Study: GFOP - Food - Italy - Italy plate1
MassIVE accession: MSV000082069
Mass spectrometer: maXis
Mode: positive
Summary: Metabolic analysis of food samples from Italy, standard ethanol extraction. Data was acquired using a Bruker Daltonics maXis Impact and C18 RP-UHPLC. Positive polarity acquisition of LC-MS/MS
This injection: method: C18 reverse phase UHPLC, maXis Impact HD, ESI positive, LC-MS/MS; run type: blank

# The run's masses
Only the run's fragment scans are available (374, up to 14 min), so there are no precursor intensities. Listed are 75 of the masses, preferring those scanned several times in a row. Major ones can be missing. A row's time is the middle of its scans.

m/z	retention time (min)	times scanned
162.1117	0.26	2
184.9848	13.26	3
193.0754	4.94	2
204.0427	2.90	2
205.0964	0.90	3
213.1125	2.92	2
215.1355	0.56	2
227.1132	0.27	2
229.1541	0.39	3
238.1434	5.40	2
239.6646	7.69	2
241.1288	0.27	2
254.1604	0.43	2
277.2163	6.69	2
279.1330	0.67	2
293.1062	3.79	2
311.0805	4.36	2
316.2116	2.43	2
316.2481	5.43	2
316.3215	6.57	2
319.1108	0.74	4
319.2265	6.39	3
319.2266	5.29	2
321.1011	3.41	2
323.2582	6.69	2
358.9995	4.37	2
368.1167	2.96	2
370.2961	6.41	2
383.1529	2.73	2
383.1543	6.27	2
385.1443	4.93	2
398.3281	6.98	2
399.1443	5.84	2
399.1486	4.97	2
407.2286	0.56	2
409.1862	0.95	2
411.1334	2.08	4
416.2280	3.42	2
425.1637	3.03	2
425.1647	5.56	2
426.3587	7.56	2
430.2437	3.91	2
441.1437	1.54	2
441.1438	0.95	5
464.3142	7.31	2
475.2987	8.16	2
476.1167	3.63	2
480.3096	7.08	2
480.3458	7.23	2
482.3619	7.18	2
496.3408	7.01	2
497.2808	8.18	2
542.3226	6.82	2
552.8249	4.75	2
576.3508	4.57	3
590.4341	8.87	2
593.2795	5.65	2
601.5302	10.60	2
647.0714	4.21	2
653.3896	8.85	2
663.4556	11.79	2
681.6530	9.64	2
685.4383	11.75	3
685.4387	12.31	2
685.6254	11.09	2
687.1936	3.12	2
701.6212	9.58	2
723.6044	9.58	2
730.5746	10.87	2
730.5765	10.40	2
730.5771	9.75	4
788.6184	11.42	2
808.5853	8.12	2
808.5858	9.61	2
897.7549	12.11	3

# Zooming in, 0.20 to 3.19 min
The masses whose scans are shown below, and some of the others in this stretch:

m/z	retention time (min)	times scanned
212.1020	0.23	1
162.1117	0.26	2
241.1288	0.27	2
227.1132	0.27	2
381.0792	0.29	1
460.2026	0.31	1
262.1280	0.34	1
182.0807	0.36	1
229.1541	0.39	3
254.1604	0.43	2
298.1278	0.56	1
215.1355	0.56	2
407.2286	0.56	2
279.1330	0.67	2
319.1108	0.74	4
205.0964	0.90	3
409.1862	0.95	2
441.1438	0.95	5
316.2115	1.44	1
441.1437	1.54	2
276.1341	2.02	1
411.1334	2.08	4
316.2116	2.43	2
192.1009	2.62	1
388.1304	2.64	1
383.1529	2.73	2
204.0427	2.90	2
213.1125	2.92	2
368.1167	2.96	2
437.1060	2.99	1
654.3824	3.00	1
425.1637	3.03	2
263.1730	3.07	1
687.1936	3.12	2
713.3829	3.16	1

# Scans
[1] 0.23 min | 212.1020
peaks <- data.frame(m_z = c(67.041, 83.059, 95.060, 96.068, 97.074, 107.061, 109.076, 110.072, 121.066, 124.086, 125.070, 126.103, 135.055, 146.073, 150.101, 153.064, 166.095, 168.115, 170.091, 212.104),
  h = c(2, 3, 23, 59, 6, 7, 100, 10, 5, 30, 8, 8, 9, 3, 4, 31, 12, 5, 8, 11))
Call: Likely N-Acetyl-3-methylhistidine, CC(=O)NC(Cc1cncn1C)C(=O)O (C9H13N3O3, [M+H]+).
Assigned peaks:
  212.104 C9H14N3O3+ (precursor)
  170.091 C7H12N3O2+
  135.055 C7H7N2O+
  126.103 C6H12N3+
  125.070 C6H9N2O+
  124.086 C6H10N3+
  109.076 C6H9N2+
  107.061 C6H7N2+
  95.060 C5H7N2+
Ranked candidates for C9H13N3O3 [M+H]+:
  N-Acetyl-3-methylhistidine, CC(=O)NC(Cc1cncn1C)C(=O)O: 0.77
  N-Acetyl-1-methyl-histidine, CC(=O)NC(Cc1cn(C)cn1)C(=O)O: 0.03
  something else: 0.20

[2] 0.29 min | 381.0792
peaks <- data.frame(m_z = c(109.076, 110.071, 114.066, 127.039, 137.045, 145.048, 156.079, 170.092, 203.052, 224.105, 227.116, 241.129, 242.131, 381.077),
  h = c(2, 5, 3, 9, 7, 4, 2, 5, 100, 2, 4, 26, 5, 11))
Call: Ranked ion formulas (unconfirmed): C13H21N2O7S2+ 0.10.

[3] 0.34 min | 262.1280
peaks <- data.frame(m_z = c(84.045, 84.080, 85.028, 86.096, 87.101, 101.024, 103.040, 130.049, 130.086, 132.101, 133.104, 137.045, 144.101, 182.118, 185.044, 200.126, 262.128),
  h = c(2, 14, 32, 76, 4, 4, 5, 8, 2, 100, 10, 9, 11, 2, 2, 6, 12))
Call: Tentative composition C11H20NO6+.
Assigned peaks:
  262.128 C11H20NO6+ (precursor)
  200.126 C10H18NO3+
  144.101 C7H14NO2+
  137.045 C4H9O5+
  132.101 C6H14NO2+
  130.049 C5H8NO3+
  103.040 C4H7O3+
  101.024 C4H5O3+
  86.096 C5H12N+
  85.028 C4H5O2+
  84.080 C5H10N+

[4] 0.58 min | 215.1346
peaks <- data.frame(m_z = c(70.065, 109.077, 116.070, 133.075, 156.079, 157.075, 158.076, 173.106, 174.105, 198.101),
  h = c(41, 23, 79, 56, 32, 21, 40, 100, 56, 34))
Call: Fragments with one fitting formula: 109.077 C6H9N2+.

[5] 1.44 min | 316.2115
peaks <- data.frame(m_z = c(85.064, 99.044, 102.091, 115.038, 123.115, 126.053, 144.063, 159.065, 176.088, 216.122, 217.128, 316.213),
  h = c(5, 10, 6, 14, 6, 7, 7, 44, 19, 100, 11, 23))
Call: Tentatively COC(=O)CCC(=O)OCCN1C(C)(C)CC(O)CC1(C)C (C16H29NO5, [M+H]+).
Assigned peaks:
  316.213 C16H30NO5+ (precursor)
  216.122 C10H18NO4+
  159.065 C7H11O4+
  126.053 C6H8NO2+
  115.038 C5H7O3+
  102.091 C5H12NO+
  99.044 C5H7O2+
  85.064 C5H9O+
Ranked candidates for C16H29NO5 [M+H]+:
  COC(=O)CCC(=O)OCCN1C(C)(C)CC(O)CC1(C)C: 0.65
  C=C(CC(=O)OC)OOCCN1C(C)(C)CC(O)CC1(C)C: 0.06
  COC(=O)CCC(=O)OCCN1C(C)(C)CCC(O)C1(C)C: 0.03
  something else: 0.26

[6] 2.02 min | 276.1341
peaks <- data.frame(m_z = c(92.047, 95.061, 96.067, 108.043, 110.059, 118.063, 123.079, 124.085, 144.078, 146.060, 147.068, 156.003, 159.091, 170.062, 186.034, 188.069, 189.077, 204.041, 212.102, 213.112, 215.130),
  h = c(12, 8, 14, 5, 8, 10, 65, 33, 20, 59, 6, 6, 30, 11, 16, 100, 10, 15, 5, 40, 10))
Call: Likely formula C14H17N3O3 ([M+H]+, ion C14H18N3O3+).
Assigned peaks:
  212.102 C9H14N3O3+
  204.041 C9H6N3O3+
  188.069 C11H10NO2+
  159.091 C10H11N2+
  146.060 C9H8NO+
  123.079 C8H11O+
  118.063 C8H8N+
  110.059 C6H8NO+
  108.043 C6H6NO+
  95.061 C5H7N2+
Ranked candidates for C14H17N3O3 [M+H]+:
  Alanyl-tryptophan, CC(N)C(=O)NC(Cc1c[nH]c2ccccc12)C(=O)O: 0.39
  2-(3-aminopropanoylamino)-3-(1H-indol-3-yl)propanoic acid, NCCC(=O)NC(Cc1c[nH]c2ccccc12)C(=O)O (in silico): 0.04
  something else: 0.57

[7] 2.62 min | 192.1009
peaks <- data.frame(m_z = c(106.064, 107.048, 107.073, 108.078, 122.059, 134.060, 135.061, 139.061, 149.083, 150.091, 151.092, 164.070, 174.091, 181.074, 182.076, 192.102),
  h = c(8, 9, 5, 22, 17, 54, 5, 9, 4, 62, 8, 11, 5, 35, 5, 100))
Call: Composition C11H14NO2+; not identified further. Likely class: Pyridines and derivatives.
Assigned peaks:
  192.102 C11H14NO2+ (precursor)
  174.091 C11H12NO+
  164.070 C9H10NO2+
  150.091 C9H12NO+
  134.060 C8H8NO+
  122.059 C7H8NO+
  107.048 C7H7O+
  106.064 C7H8N+

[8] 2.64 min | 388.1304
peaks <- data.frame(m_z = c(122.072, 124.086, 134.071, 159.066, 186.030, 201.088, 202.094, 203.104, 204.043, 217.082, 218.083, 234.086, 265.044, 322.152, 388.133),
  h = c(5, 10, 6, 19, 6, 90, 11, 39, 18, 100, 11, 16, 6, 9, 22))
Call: Likely formula C15H17N9O2S ([M+H]+, ion C15H18N9O2S+). Likely class: Benzene and substituted derivatives.
Assigned peaks:
  388.133 C15H18N9O2S+ (precursor)
  322.152 C15H16N9+
  217.082 C9H9N6O+
  203.104 C9H11N6+
  159.066 C8H7N4+
  134.071 C7H8N3+
  124.086 C6H10N3+
Ranked candidates for C15H17N9O2S [M+H]+:
  Cc1cc(C)nc(NS(=O)(=O)c2ccc(Nc3nc(N)nc(N)n3)cc2)n1 (in silico): 0.14
  something else: 0.86

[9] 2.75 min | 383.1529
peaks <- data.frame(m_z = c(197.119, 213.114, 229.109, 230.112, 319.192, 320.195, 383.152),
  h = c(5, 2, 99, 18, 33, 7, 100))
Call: Ranked ion formulas (unconfirmed): C20H23N4O2S+ 0.39.

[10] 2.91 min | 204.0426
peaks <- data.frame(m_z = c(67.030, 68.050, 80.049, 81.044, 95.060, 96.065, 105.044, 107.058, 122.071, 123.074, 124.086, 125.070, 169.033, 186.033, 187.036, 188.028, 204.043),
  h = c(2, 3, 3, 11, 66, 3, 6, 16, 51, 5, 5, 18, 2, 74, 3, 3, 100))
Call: Likely formula C6H9N3O3S ([M+H]+, ion C6H10N3O3S+).
Assigned peaks:
  204.043 C6H10N3O3S+ (precursor)
  186.033 C6H8N3O2S+
  125.070 C6H9N2O+
  124.086 C6H10N3+
  122.071 C6H8N3+
  105.044 C6H5N2+
  95.060 C5H7N2+
  81.044 C4H5N2+
  68.050 C4H6N+

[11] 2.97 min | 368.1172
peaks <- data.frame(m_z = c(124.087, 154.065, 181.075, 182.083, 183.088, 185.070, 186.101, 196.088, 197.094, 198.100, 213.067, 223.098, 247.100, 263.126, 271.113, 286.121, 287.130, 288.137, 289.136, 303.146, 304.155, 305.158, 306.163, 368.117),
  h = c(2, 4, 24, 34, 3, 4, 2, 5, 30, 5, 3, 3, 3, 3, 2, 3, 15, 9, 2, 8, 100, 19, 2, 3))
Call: Unassigned.

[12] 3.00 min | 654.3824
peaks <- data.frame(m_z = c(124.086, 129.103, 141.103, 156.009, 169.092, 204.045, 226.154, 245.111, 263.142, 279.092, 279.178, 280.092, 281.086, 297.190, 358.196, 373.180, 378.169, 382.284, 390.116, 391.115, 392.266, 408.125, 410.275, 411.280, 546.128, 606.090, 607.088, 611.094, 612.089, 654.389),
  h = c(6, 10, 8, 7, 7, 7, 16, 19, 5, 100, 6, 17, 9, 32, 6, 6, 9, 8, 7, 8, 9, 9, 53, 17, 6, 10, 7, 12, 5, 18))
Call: Fragments with one fitting formula: 141.103 C7H13N2O+, 129.103 C6H13N2O+.

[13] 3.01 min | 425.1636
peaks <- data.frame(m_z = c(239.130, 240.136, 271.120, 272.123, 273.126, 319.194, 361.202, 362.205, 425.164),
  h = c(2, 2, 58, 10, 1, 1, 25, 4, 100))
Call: Ranked ion formulas (unconfirmed): C22H30KN2O2S+ 0.77; C22H25N4O3S+ 0.21. Top candidate: [M+K]+ of C22H30N2O2S. Under C22H30KN2O2S+: fragments: 361.202 C22H30KN2+, 271.120 C14H20KN2O+.

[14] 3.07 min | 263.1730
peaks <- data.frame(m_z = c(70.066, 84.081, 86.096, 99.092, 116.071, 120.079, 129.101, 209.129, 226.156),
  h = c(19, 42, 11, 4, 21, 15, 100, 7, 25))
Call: Fragments with one fitting formula: 116.071 C5H10NO2+, 86.096 C5H12N+, 84.081 C5H10N+, 70.066 C4H8N+. Possible markers: 84.081 (lysine or pipecolate immonium), 70.066 (proline immonium). Ranked ion formulas (unconfirmed): C15H23N2O2+ 0.29.

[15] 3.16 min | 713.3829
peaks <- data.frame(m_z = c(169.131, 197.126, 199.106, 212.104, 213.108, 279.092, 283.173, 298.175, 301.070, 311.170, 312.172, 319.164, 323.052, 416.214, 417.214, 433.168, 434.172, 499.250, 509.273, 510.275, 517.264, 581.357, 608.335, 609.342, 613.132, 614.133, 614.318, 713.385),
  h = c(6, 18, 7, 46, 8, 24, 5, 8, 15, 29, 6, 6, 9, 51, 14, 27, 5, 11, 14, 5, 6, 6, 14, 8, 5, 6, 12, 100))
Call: Likely formula C31H52N8O11 ([M+H]+, ion C31H53N8O11+). Likely class: Peptidomimetics. A better scan would help confirm this.
Assigned peaks:
  713.385 C31H53N8O11+ (precursor)
  614.318 C26H44N7O10+
  608.335 C28H46N7O8+
Ranked candidates for C31H52N8O11 [M+H]+:
  CC(C)C(N)C(=O)N1CCCC1C(=O)NC(C(=O)N1CCCC1C(=O)NC(CC(N)=O)C(=O)NC(C(=O)NC(CO)C(=O)O)C(C)C)C(C)O (in silico): 0.12
  something else: 0.88

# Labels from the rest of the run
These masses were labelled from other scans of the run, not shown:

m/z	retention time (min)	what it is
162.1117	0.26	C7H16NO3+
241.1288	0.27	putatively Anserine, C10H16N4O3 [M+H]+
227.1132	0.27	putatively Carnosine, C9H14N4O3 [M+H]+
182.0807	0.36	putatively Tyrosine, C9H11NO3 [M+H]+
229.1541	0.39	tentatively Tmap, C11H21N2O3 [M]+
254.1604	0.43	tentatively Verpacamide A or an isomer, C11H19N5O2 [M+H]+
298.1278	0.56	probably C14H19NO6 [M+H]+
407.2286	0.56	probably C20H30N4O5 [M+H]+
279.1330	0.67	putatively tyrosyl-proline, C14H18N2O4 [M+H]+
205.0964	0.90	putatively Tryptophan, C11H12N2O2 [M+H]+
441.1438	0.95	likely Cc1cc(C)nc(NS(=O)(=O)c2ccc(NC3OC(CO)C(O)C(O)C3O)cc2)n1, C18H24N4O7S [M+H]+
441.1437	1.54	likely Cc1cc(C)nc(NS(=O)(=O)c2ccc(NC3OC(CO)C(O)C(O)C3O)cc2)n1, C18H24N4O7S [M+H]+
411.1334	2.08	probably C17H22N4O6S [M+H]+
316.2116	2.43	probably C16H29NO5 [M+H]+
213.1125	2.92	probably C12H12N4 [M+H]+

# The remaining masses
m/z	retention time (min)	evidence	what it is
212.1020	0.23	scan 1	likely N-Acetyl-3-methylhistidine, C9H13N3O3 [M+H]+
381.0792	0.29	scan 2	unlabelled
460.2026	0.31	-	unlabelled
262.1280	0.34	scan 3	tentatively C11H20NO6+
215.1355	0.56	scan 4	unlabelled
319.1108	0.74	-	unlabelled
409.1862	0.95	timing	probably [2M+H]+ of the molecule that gives 205.0964 (putatively Tryptophan)
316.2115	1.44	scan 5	tentatively COC(=O)CCC(=O)OCCN1C(C)(C)CC(O)CC1(C)C, C16H29NO5 [M+H]+, usually a lab contaminant
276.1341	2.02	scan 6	probably C14H17N3O3 [M+H]+
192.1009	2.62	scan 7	C11H14NO2+
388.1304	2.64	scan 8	probably C15H17N9O2S [M+H]+
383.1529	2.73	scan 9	unlabelled
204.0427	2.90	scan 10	probably C6H9N3O3S [M+H]+
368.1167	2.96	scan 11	unlabelled
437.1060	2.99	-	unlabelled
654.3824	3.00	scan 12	unlabelled
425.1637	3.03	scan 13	unlabelled
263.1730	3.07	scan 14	unlabelled
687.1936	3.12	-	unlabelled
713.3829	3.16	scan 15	probably C31H52N8O11 [M+H]+

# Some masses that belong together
- At 0.90 min, 2 masses probably come from one molecule, putatively Tryptophan (C11H12N2O2): 205.0964 [M+H]+ and 409.1862 [2M+H]+.